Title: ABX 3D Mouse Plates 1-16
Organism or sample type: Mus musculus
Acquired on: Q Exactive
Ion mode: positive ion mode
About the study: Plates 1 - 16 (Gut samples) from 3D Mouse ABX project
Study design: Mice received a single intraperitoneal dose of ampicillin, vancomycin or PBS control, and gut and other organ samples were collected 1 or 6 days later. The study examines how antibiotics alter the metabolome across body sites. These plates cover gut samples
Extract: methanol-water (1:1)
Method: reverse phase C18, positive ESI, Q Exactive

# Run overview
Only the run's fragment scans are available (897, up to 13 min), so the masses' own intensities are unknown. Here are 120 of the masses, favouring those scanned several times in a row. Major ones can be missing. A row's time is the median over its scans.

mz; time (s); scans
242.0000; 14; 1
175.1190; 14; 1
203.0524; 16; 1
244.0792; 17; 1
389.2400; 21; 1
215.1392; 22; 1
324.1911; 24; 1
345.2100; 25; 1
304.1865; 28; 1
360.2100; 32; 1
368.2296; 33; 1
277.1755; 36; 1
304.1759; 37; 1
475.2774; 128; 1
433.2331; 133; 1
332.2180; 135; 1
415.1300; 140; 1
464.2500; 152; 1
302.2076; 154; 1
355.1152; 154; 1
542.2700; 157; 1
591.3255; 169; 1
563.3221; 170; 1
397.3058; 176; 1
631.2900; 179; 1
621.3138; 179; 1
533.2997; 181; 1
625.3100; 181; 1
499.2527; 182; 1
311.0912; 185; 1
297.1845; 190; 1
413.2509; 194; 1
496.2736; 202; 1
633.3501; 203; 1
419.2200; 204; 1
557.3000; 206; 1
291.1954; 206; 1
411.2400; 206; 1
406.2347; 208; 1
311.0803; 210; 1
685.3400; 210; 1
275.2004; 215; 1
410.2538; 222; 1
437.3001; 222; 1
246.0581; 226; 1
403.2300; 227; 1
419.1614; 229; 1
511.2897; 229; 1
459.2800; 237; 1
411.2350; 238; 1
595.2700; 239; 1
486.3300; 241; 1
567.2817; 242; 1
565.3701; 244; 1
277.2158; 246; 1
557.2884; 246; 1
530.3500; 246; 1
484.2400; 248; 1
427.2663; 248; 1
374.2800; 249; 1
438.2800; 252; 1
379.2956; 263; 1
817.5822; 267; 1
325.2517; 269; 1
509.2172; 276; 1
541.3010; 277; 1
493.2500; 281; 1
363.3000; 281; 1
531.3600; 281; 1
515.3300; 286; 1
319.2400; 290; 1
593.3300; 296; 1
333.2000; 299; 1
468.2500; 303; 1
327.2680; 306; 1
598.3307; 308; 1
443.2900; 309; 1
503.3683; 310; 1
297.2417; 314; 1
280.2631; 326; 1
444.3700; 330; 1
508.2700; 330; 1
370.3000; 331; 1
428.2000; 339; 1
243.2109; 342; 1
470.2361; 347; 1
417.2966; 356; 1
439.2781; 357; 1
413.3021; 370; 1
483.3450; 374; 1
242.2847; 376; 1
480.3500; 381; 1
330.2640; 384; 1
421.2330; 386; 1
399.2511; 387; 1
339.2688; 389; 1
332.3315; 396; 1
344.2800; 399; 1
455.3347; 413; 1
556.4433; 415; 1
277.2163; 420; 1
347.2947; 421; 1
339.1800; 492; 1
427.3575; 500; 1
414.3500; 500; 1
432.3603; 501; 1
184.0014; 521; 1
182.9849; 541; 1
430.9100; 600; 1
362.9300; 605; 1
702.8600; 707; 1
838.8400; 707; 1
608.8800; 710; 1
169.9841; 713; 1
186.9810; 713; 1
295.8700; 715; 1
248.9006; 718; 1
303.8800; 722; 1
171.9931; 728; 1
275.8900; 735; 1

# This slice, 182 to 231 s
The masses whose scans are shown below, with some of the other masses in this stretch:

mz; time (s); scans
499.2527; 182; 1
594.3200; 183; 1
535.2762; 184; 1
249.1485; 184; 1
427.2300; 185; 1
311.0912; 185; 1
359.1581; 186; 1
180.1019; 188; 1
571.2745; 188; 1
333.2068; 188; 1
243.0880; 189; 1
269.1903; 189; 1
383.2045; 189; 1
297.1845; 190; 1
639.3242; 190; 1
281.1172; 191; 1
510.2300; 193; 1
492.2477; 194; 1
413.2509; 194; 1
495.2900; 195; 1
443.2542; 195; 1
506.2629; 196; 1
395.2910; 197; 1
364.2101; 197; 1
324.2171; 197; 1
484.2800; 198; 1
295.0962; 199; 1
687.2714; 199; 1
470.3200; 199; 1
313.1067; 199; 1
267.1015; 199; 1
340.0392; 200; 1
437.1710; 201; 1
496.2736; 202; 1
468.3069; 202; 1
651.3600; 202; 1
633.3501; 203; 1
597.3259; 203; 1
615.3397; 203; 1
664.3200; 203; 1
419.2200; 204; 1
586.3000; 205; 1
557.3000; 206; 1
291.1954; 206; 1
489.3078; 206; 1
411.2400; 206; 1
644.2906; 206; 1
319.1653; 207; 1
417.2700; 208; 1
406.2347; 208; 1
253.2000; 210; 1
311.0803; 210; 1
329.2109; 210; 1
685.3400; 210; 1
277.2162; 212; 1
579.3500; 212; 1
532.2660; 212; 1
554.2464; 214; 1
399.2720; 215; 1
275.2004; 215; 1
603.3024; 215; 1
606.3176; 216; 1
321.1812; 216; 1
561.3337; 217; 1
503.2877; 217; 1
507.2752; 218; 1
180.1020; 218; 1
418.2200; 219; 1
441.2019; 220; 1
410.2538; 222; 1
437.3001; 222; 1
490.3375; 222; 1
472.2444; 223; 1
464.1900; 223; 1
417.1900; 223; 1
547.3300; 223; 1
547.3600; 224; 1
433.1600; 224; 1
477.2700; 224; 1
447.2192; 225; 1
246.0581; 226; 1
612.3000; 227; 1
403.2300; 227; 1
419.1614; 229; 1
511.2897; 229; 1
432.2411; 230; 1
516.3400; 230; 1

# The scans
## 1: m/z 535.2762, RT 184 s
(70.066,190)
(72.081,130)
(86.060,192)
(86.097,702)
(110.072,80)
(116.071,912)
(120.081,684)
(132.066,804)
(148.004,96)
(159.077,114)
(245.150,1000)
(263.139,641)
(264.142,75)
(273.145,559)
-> Likely formula C26H38N4O8 ([M+H]+, ion C26H39N4O8+). Estimated probability 0.94.
Peak formulas, by exact mass: 70.066: C4H8N+ | 72.081: C4H10N+ | 86.060: C4H8NO+ | 86.097: C5H12N+ | 110.072: C5H8N3+ | 116.071: C5H10NO2+ | 120.081: C8H10N+ | 132.066: C5H10NO3+ | 159.077: C6H11N2O3+ | 245.150: C11H21N2O4+ | 263.139: C14H19N2O3+ | 273.145: C12H21N2O5+

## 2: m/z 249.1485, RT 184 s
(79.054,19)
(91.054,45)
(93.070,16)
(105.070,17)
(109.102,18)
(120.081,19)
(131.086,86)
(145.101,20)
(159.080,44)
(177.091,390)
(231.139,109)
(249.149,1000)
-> Ion formula C15H21O3+; adduct and structure open. Estimated probability 1.00.
Peak formulas, by exact mass: 79.054: C6H7+ | 91.054: C7H7+ | 93.070: C7H9+ | 105.070: C8H9+ | 109.102: C8H13+ | 131.086: C10H11+ | 145.101: C11H13+ | 159.080: C11H11O+ loss of C4H10O2 | 177.091: C11H13O2+ loss of C4H8O | 231.139: C15H19O2+ loss of H2O | 249.149: C15H21O3+ (precursor)

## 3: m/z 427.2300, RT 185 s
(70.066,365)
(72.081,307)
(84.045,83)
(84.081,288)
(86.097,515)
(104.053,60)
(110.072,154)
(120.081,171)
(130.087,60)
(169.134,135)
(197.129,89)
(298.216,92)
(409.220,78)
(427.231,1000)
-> Precursor loses H2O to 409.220. Fragments with one fitting formula: 169.134 C9H17N2O+, 130.087 C6H12NO2+, 120.081 C8H10N+, 86.097 C5H12N+, 84.081 C5H10N+, 84.045 C4H6NO+, 72.081 C4H10N+, 70.066 C4H8N+. Commonly read as 120.081 (phenylalanine immonium), 86.097 (leucine or isoleucine immonium), 84.081 (lysine or pipecolate immonium), though other structures fit. Ranked ion formulas (unconfirmed): C18H31N6O6+, score 0.43.

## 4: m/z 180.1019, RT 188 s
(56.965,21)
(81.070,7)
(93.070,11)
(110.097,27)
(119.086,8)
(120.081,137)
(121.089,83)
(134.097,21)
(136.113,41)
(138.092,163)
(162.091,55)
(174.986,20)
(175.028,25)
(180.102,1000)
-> Ion formula C10H14NO2+; adduct and structure open. Estimated probability 0.99.
Peak formulas, by exact mass: 81.070: C6H9+ loss of C4H5NO2 | 93.070: C7H9+ loss of C3H5NO2 | 110.097: C7H12N+ loss of C3H2O2 | 119.086: C9H11+ loss of CH3NO2 | 120.081: C8H10N+ loss of C2H4O2 | 121.089: C8H11N+• | 134.097: C9H12N+ loss of CH2O2 | 136.113: C9H14N+ loss of CO2 | 138.092: C8H12NO+ loss of C2H2O | 162.091: C10H12NO+ loss of H2O | 180.102: C10H14NO2+ (precursor)

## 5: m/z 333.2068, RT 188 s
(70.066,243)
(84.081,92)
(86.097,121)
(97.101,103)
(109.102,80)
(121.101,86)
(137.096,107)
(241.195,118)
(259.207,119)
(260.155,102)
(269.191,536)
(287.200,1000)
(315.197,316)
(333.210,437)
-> Ion C20H29O4+; neutral C20H28O4, RDBE 7; structure open.
Peak formulas, by exact mass: 97.101: C7H13+ | 109.102: C8H13+ | 121.101: C9H13+ | 137.096: C9H13O+ | 241.195: C18H25+ loss of C2H4O4 | 260.155: C20H20+• | 269.191: C19H25O+ loss of CH2O2 + H2O | 287.200: C19H27O2+ loss of CH2O2 | 315.197: C20H27O3+ loss of H2O | 333.210: C20H29O4+ (precursor)

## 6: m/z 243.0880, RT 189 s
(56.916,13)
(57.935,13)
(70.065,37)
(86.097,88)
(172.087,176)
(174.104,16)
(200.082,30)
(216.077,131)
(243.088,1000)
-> lumichrome, Cc1cc2nc3[nH]c(=O)[nH]c(=O)c3nc2cc1C; C12H10N4O2, [M+H]+. No standard was run. Estimated probability 0.90. Likely class: Pteridines and derivatives.
Ranked candidates for C12H10N4O2 [M+H]+: lumichrome, Cc1cc2nc3[nH]c(=O)[nH]c(=O)c3nc2cc1C: 0.90 | other: 0.10
Peak formulas, by exact mass: 172.087: C10H10N3+ loss of C2HNO2 | 200.082: C11H10N3O+ loss of HNCO | 216.077: C11H10N3O2+ loss of HCN | 243.088: C12H11N4O2+ (precursor)

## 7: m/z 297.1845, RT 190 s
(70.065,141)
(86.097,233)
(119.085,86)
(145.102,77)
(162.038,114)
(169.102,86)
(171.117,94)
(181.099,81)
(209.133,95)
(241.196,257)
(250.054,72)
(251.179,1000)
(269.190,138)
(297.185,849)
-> Formula only (level 4): ion C20H25O2+; adduct uncertain.
Peak formulas, by exact mass: 119.085: C9H11+ | 145.102: C11H13+ | 169.102: C13H13+ | 171.117: C13H15+ | 209.133: C16H17+ loss of C4H8O2 | 241.196: C18H25+ loss of C2O2 | 251.179: C19H23+ loss of CH2O2 | 269.190: C19H25O+ loss of CO | 297.185: C20H25O2+ (precursor)

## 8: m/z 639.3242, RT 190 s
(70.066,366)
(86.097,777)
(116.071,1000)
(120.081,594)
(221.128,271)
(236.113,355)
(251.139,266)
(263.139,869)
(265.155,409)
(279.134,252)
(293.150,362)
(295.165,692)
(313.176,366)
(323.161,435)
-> Likely formula C30H46N4O11 ([M+H]+, ion C30H47N4O11+). Estimated probability 0.95. Likely class: Carboxylic acids and derivatives.
Ranked candidates for C30H46N4O11 [M+H]+: CC(C)CC(NC(=O)C(NCC(=O)C(O)C(O)C(O)CO)C(C)O)C(=O)NC(Cc1ccccc1)C(=O)N1CCCC1C(=O)O (in silico): 0.18 | other: 0.82
Peak formulas, by exact mass: 70.066: C4H8N+ | 86.097: C5H12N+ | 116.071: C5H10NO2+ | 120.081: C8H10N+ | 221.128: C12H17N2O2+ | 236.113: C9H18NO6+ | 251.139: C13H19N2O3+ | 263.139: C14H19N2O3+ | 265.155: C14H21N2O3+ | 279.134: C14H19N2O4+ | 293.150: C15H21N2O4+ | 295.165: C15H23N2O4+ | 313.176: C15H25N2O5+ | 323.161: C16H23N2O5+

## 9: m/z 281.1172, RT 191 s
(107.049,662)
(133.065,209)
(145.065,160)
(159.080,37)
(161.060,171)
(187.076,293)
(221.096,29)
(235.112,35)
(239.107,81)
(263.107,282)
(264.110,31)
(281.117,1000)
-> Ion formula C18H17O3+; adduct and structure open. Estimated probability 1.00.
Peak formulas, by exact mass: 107.049: C7H7O+ | 133.065: C9H9O+ | 145.065: C10H9O+ | 159.080: C11H11O+ | 161.060: C10H9O2+ | 187.076: C12H11O2+ loss of C6H6O | 221.096: C16H13O+ loss of C2H4O2 | 235.112: C17H15O+ loss of CH2O2 | 239.107: C16H15O2+ loss of C2H2O | 263.107: C18H15O2+ loss of H2O | 281.117: C18H17O3+ (precursor)

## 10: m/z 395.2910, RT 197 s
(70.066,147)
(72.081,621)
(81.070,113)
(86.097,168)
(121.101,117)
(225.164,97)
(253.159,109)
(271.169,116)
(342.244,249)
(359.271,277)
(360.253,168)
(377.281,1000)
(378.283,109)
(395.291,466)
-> Likely formula C22H38N2O4 ([M+H]+, ion C22H39N2O4+). Estimated probability 0.94.
Peak formulas, by exact mass: 70.066: C4H8N+ | 72.081: C4H10N+ | 81.070: C6H9+ | 86.097: C5H12N+ | 121.101: C9H13+ | 342.244: C22H32NO2+ loss of 2 H2O + NH3 | 359.271: C22H35N2O2+ loss of 2 H2O | 360.253: C22H34NO3+ loss of H2O + NH3 | 377.281: C22H37N2O3+ loss of H2O | 395.291: C22H39N2O4+ (precursor)

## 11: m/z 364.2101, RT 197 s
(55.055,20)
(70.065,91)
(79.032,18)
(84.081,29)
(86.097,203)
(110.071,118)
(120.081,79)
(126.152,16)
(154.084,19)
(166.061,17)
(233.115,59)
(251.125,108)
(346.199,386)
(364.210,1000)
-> Likely formula C18H31NO5 ([M+Na]+, ion C18H31NNaO5+). Estimated probability 0.97. Likely class: Carboxylic acids and derivatives.
Peak formulas, by exact mass: 55.055: C4H7+ | 70.065: C4H8N+ | 84.081: C5H10N+ | 86.097: C5H12N+ | 120.081: C8H10N+ | 154.084: C6H13NNaO2+ | 233.115: C12H18NaO3+ | 251.125: C12H20NaO4+ | 346.199: C18H29NNaO4+ loss of H2O | 364.210: C18H31NNaO5+ (precursor)

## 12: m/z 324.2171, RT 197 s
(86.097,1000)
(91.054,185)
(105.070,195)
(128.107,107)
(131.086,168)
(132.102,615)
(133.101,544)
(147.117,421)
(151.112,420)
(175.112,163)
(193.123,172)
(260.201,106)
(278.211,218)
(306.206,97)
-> JA-L-Ile, C18H29NO4, [M+H]+, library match (level 2). SMILES CCC=CCC1C(=O)CCC1CC(=O)NC(C(=O)O)C(C)CC Regioisomers cannot be ruled out by MS2.
Peak formulas, by exact mass: 86.097: C5H12N+ | 91.054: C7H7+ | 105.070: C8H9+ | 128.107: C7H14NO+ | 131.086: C10H11+ | 132.102: C6H14NO2+ | 133.101: C10H13+ | 147.117: C11H15+ | 151.112: C10H15O+ | 175.112: C12H15O+ | 193.123: C12H17O2+ | 260.201: C17H26NO+ loss of CH2O2 + H2O | 278.211: C17H28NO2+ loss of CH2O2 | 306.206: C18H28NO3+ loss of H2O

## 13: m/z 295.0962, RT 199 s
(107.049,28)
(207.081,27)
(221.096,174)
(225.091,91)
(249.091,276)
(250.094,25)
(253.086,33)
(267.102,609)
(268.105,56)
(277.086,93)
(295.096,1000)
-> Ion formula C18H15O4+; adduct and structure open. Estimated probability 1.00.
Peak formulas, by exact mass: 107.049: C7H7O+ | 207.081: C15H11O+ loss of C3H4O3 | 221.096: C16H13O+ loss of C2H2O3 | 225.091: C15H13O2+ loss of C3H2O2 | 249.091: C17H13O2+ loss of CH2O2 | 253.086: C16H13O3+ loss of C2H2O | 267.102: C17H15O3+ loss of CO | 277.086: C18H13O3+ loss of H2O | 295.096: C18H15O4+ (precursor)

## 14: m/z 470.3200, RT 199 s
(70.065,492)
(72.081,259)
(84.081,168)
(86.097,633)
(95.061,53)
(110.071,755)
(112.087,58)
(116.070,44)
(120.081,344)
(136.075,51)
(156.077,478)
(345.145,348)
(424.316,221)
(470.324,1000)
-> Precursor loses CH2O2 to 424.316. Fragments with one fitting formula: 156.077 C6H10N3O2+, 120.081 C8H10N+, 116.070 C5H10NO2+, 112.087 C5H10N3+, 110.071 C5H8N3+, 95.061 C5H7N2+, 86.097 C5H12N+, 84.081 C5H10N+, 72.081 C4H10N+, 70.065 C4H8N+. Commonly read as 120.081 (phenylalanine immonium), 110.071 (histidine immonium), 86.097 (leucine or isoleucine immonium), though other structures fit.

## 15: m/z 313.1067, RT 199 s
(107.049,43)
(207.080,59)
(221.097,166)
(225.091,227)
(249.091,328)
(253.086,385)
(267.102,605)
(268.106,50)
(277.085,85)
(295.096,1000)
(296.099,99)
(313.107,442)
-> Likely formula C18H16O5 ([M+H]+, ion C18H17O5+). Estimated probability 0.90.
Peak formulas, by exact mass: 107.049: C7H7O+ | 207.080: C15H11O+ | 221.097: C16H13O+ loss of C2H4O4 | 225.091: C15H13O2+ loss of C3H4O3 | 249.091: C17H13O2+ loss of CH2O2 + H2O | 253.086: C16H13O3+ loss of C2H4O2 | 267.102: C17H15O3+ loss of CH2O2 | 277.085: C18H13O3+ loss of 2 H2O | 295.096: C18H15O4+ loss of H2O | 313.107: C18H17O5+ (precursor)

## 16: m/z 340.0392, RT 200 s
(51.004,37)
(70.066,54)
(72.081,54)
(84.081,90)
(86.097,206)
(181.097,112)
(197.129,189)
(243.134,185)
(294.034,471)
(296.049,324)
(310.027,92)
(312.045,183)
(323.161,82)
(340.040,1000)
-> Precursor loses CO to 312.045, CO2 to 296.049, CH2O2 to 294.034. Fragments with one fitting formula: 86.097 C5H12N+, 84.081 C5H10N+, 72.081 C4H10N+, 70.066 C4H8N+. Commonly read as 86.097 (leucine or isoleucine immonium), 84.081 (lysine or pipecolate immonium), though other structures fit.

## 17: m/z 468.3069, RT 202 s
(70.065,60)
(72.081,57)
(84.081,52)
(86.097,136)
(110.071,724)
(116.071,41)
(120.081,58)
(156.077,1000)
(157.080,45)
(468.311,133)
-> Ion formula C24H42N3O6+; adduct and structure open. Estimated probability 1.00. Likely class: Carboxylic acids and derivatives.
Peak formulas, by exact mass: 70.065: C4H8N+ | 72.081: C4H10N+ | 84.081: C5H10N+ | 86.097: C5H12N+ | 110.071: C5H8N3+ | 116.071: C5H10NO2+ | 120.081: C8H10N+ | 156.077: C6H10N3O2+ | 468.311: C24H42N3O6+ (precursor)

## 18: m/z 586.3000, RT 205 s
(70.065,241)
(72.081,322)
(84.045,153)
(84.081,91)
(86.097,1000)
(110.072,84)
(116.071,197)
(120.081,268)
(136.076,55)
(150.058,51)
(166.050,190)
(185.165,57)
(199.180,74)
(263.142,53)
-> Fragments with one fitting formula: 120.081 C8H10N+, 116.071 C5H10NO2+, 110.072 C5H8N3+, 86.097 C5H12N+, 84.081 C5H10N+, 84.045 C4H6NO+, 72.081 C4H10N+, 70.065 C4H8N+. Commonly read as 120.081 (phenylalanine immonium), 86.097 (leucine or isoleucine immonium), 84.045 (glutamate or glutamine fragment), though other structures fit.

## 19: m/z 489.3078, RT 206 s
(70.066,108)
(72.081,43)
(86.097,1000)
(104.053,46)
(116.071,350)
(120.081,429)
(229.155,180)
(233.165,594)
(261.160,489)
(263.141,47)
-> Ion formula C26H41N4O5+; adduct and structure open. Estimated probability 1.00. Likely class: Polypeptides.
Peak formulas, by exact mass: 70.066: C4H8N+ | 72.081: C4H10N+ | 86.097: C5H12N+ | 116.071: C5H10NO2+ | 120.081: C8H10N+ | 229.155: C11H21N2O3+ | 233.165: C14H21N2O+ | 261.160: C15H21N2O2+

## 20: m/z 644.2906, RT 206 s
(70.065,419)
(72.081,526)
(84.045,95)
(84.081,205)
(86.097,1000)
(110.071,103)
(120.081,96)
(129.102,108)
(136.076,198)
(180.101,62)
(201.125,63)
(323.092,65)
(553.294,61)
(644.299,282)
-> Fragments with one fitting formula: 136.076 C8H10NO+, 129.102 C6H13N2O+, 120.081 C8H10N+, 110.071 C5H8N3+, 86.097 C5H12N+, 84.081 C5H10N+, 84.045 C4H6NO+, 72.081 C4H10N+, 70.065 C4H8N+. Commonly read as 136.076 (tyrosine immonium), 86.097 (leucine or isoleucine immonium), 84.081 (lysine or pipecolate immonium), though other structures fit.

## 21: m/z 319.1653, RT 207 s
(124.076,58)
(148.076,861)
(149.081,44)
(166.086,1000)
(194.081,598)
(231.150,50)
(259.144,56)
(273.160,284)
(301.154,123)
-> Likely formula C17H22N2O4 ([M+H]+, ion C17H23N2O4+). Estimated probability 0.96.
Peak formulas, by exact mass: 124.076: C7H10NO+ | 148.076: C9H10NO+ | 166.086: C9H12NO2+ | 194.081: C10H12NO3+ | 231.150: C14H19N2O+ loss of C3H4O3 | 259.144: C15H19N2O2+ loss of C2H4O2 | 273.160: C16H21N2O2+ loss of CH2O2 | 301.154: C17H21N2O3+ loss of H2O

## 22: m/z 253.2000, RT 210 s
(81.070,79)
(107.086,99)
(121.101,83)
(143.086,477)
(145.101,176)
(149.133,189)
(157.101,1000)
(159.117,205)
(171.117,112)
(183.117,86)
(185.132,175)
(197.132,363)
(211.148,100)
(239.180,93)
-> Fragments with one fitting formula: 149.133 C11H17+, 121.101 C9H13+, 107.086 C8H11+, 81.070 C6H9+.

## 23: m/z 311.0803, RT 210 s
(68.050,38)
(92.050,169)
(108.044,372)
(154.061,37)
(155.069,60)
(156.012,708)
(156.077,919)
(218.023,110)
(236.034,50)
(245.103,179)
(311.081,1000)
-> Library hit: Sulfadimethoxine; C12H14N4O4S; [M+H]+; COc1cc(NS(=O)(=O)c2ccc(N)cc2)nc(OC)n1. The isomer Sulfadoxine (COc1ncnc(NS(=O)(=O)c2ccc(N)cc2)c1OC) fits about as well. Belongs to Benzenoids > Benzene and substituted derivatives.
Peak formulas, by exact mass: 92.050: C6H6N+ | 108.044: C6H6NO+ | 154.061: C6H8N3O2+ | 156.012: C6H6NO2S+ | 156.077: C6H10N3O2+ | 218.023: C6H8N3O4S+ loss of C6H7N | 245.103: C12H13N4O2+ loss of H2O2S | 311.081: C12H15N4O4S+ (precursor)

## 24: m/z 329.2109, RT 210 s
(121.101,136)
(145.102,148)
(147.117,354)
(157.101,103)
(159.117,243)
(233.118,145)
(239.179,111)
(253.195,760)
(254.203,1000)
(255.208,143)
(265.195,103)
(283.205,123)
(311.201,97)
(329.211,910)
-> Ion formula C21H29O3+; adduct and structure open. Estimated probability 1.00. Likely class: Steroids and steroid derivatives.
Peak formulas, by exact mass: 121.101: C9H13+ | 145.102: C11H13+ | 147.117: C11H15+ | 157.101: C12H13+ | 159.117: C12H15+ | 233.118: C14H17O3+ loss of C7H12 | 239.179: C18H23+ loss of C3H6O3 | 253.195: C19H25+ loss of C2H4O3 | 254.203: C19H26+• | 265.195: C20H25+ loss of CH2O2 + H2O | 283.205: C20H27O+ loss of CH2O2 | 311.201: C21H27O2+ loss of H2O | 329.211: C21H29O3+ (precursor)

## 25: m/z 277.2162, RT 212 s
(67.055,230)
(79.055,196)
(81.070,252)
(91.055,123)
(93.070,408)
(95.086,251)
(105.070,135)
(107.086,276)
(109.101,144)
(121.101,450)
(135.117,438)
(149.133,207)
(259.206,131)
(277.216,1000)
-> Ion formula C18H29O2+; adduct and structure open. Estimated probability 1.00.
Peak formulas, by exact mass: 67.055: C5H7+ | 79.055: C6H7+ | 81.070: C6H9+ | 91.055: C7H7+ | 93.070: C7H9+ | 95.086: C7H11+ | 105.070: C8H9+ | 107.086: C8H11+ | 109.101: C8H13+ | 121.101: C9H13+ | 135.117: C10H15+ | 149.133: C11H17+ | 259.206: C18H27O+ loss of H2O | 277.216: C18H29O2+ (precursor)

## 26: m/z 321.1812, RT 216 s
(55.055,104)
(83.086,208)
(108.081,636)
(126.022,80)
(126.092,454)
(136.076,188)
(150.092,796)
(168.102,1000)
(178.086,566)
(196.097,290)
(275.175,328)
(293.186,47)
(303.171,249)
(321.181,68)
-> Likely formula C17H24N2O4 ([M+H]+, ion C17H25N2O4+). Estimated probability 0.92.
Peak formulas, by exact mass: 55.055: C4H7+ | 83.086: C6H11+ | 108.081: C7H10N+ | 126.092: C7H12NO+ | 136.076: C8H10NO+ | 150.092: C9H12NO+ | 168.102: C9H14NO2+ | 178.086: C10H12NO2+ | 196.097: C10H14NO3+ | 275.175: C16H23N2O2+ loss of CH2O2 | 293.186: C16H25N2O3+ loss of CO | 303.171: C17H23N2O3+ loss of H2O | 321.181: C17H25N2O4+ (precursor)

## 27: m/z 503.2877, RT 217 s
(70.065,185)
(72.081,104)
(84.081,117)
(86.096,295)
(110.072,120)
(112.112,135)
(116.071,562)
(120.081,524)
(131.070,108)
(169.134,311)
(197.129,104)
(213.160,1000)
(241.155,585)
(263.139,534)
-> Ion formula C26H39N4O6+; adduct and structure open. Estimated probability 0.96.
Peak formulas, by exact mass: 70.065: C4H8N+ | 72.081: C4H10N+ | 84.081: C5H10N+ | 86.096: C5H12N+ | 110.072: C5H8N3+ | 112.112: C7H14N+ | 116.071: C5H10NO2+ | 120.081: C8H10N+ | 131.070: C6H11O3+ | 169.134: C9H17N2O+ | 197.129: C10H17N2O2+ | 213.160: C11H21N2O2+ | 241.155: C12H21N2O3+ | 263.139: C14H19N2O3+

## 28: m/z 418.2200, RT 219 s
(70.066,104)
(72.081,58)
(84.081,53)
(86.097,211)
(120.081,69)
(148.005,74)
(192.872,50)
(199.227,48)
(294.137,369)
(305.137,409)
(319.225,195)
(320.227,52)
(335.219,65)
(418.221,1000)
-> Fragments with one fitting formula: 120.081 C8H10N+, 86.097 C5H12N+, 84.081 C5H10N+, 72.081 C4H10N+, 70.066 C4H8N+. Commonly read as 120.081 (phenylalanine immonium), 86.097 (leucine or isoleucine immonium), 70.066 (proline immonium), though other structures fit.

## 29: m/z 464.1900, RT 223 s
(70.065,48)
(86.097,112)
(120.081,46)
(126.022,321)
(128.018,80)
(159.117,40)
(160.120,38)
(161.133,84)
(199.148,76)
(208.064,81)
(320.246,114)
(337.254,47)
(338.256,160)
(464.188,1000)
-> Fragments with one fitting formula: 161.133 C12H17+, 159.117 C12H15+, 120.081 C8H10N+, 86.097 C5H12N+, 70.065 C4H8N+. Commonly read as 86.097 (leucine or isoleucine immonium), though other structures fit.

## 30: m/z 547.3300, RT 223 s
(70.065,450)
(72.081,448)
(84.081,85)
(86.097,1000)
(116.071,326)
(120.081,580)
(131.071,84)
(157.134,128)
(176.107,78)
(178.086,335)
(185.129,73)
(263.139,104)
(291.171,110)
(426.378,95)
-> Fragments with one fitting formula: 157.134 C8H17N2O+, 131.071 C6H11O3+, 120.081 C8H10N+, 116.071 C5H10NO2+, 86.097 C5H12N+, 84.081 C5H10N+, 72.081 C4H10N+, 70.065 C4H8N+. Commonly read as 120.081 (phenylalanine immonium), 86.097 (leucine or isoleucine immonium), 70.065 (proline immonium), though other structures fit.

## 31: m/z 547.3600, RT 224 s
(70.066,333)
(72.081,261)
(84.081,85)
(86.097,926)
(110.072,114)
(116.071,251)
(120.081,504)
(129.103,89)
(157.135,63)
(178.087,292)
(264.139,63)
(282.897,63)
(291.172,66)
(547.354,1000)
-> Fragments with one fitting formula: 129.103 C6H13N2O+, 120.081 C8H10N+, 116.071 C5H10NO2+, 110.072 C5H8N3+, 86.097 C5H12N+, 84.081 C5H10N+, 72.081 C4H10N+, 70.066 C4H8N+. Commonly read as 120.081 (phenylalanine immonium), 86.097 (leucine or isoleucine immonium), 70.066 (proline immonium), though other structures fit. Ranked ion formulas (unconfirmed): C27H51N2O9+, score 0.13; C28H47N6O5+, score 0.08.

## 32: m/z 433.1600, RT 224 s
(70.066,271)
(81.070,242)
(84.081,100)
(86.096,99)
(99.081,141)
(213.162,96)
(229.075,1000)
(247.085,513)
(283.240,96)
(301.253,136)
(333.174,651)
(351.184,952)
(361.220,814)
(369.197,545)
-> Fragments with one fitting formula: 99.081 C6H11O+, 86.096 C5H12N+, 84.081 C5H10N+, 81.070 C6H9+, 70.066 C4H8N+. Commonly read as 70.066 (proline immonium), though other structures fit.

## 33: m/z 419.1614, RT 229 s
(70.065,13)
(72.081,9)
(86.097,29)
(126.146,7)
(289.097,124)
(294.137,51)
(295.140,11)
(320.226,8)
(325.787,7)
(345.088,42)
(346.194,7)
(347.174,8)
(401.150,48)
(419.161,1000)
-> Likely formula C19H28N2O5S ([M+Na]+, ion C19H28N2NaO5S+). Estimated probability 0.91.
Ranked candidates for C19H28N2O5S [M+Na]+: CC(C)(CO)C(O)C(=O)NCCC(=O)NCCSC(=O)Cc1ccccc1 (in silico): 0.21 | other: 0.79
Peak formulas, by exact mass: 70.065: C4H8N+ | 72.081: C4H10N+ | 86.097: C5H12N+ | 289.097: C13H18N2NaO2S+ | 294.137: C12H24NO5S+ | 345.088: C15H18N2NaO4S+ loss of C4H10O | 401.150: C19H26N2NaO4S+ loss of H2O | 419.161: C19H28N2NaO5S+ (precursor)

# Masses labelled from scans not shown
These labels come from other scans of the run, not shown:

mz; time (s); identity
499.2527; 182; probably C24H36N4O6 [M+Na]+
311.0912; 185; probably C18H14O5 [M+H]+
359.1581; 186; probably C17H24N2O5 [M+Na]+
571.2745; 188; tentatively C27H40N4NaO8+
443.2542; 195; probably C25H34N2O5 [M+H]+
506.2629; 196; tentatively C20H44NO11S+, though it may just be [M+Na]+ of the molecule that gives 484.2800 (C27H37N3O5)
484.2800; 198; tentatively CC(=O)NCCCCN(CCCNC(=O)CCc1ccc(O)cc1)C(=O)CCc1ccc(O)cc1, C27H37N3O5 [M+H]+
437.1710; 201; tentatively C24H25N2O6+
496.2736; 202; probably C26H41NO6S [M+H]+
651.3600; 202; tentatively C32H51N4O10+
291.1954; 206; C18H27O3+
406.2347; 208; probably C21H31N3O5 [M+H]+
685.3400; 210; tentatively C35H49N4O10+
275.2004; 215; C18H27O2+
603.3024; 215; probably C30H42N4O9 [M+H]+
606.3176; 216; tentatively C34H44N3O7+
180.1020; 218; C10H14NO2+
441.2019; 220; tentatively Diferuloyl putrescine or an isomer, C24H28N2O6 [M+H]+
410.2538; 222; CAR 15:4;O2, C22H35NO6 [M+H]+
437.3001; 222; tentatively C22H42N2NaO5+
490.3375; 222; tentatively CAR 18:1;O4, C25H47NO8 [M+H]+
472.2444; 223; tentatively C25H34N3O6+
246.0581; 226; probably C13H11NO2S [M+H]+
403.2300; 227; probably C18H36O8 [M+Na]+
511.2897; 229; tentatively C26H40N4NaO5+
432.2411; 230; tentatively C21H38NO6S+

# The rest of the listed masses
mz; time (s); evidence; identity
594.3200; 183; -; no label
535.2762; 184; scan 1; probably C26H38N4O8 [M+H]+
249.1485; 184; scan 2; C15H21O3+
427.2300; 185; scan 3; no label
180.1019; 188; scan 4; C10H14NO2+
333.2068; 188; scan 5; C20H29O4+
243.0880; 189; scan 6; lumichrome, C12H10N4O2 [M+H]+
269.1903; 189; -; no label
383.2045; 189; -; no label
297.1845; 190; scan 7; C20H25O2+
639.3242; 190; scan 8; probably C30H46N4O11 [M+H]+
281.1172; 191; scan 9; C18H17O3+
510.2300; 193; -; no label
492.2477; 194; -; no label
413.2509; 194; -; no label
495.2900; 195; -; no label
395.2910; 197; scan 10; probably C22H38N2O4 [M+H]+
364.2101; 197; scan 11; probably C18H31NO5 [M+Na]+
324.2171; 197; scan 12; putatively JA-L-Ile or an isomer, C18H29NO4 [M+H]+
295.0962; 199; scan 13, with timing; probably [M+H-H2O]+ of the molecule that gives 313.1067 (C18H16O5)
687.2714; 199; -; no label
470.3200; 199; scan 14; no label
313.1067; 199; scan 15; probably C18H16O5 [M+H]+
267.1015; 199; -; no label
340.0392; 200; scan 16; no label
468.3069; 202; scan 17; C24H42N3O6+
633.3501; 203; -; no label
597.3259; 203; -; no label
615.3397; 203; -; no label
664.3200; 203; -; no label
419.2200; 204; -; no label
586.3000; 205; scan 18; no label
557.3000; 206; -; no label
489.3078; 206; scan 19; C26H41N4O5+
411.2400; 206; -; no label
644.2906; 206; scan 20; no label
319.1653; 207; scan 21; probably C17H22N2O4 [M+H]+
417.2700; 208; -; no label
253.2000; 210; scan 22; no label
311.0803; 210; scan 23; putatively Sulfadimethoxine or an isomer, C12H14N4O4S [M+H]+, often an added standard
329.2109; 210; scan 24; C21H29O3+
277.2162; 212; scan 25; C18H29O2+
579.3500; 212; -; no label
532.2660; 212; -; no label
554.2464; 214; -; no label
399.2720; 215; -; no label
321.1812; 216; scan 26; probably C17H24N2O4 [M+H]+
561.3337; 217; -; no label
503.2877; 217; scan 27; C26H39N4O6+
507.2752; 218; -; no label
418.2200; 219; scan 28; no label
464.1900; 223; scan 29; no label
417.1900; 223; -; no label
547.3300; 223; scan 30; no label
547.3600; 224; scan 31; no label
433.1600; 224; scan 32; no label
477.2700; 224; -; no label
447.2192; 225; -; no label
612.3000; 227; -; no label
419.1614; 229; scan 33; probably C19H28N2O5S [M+Na]+
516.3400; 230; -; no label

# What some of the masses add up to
- At 199 s, 2 masses probably come from one molecule, C18H16O5: 313.1067 [M+H]+ and 295.0962 [M+H-H2O]+.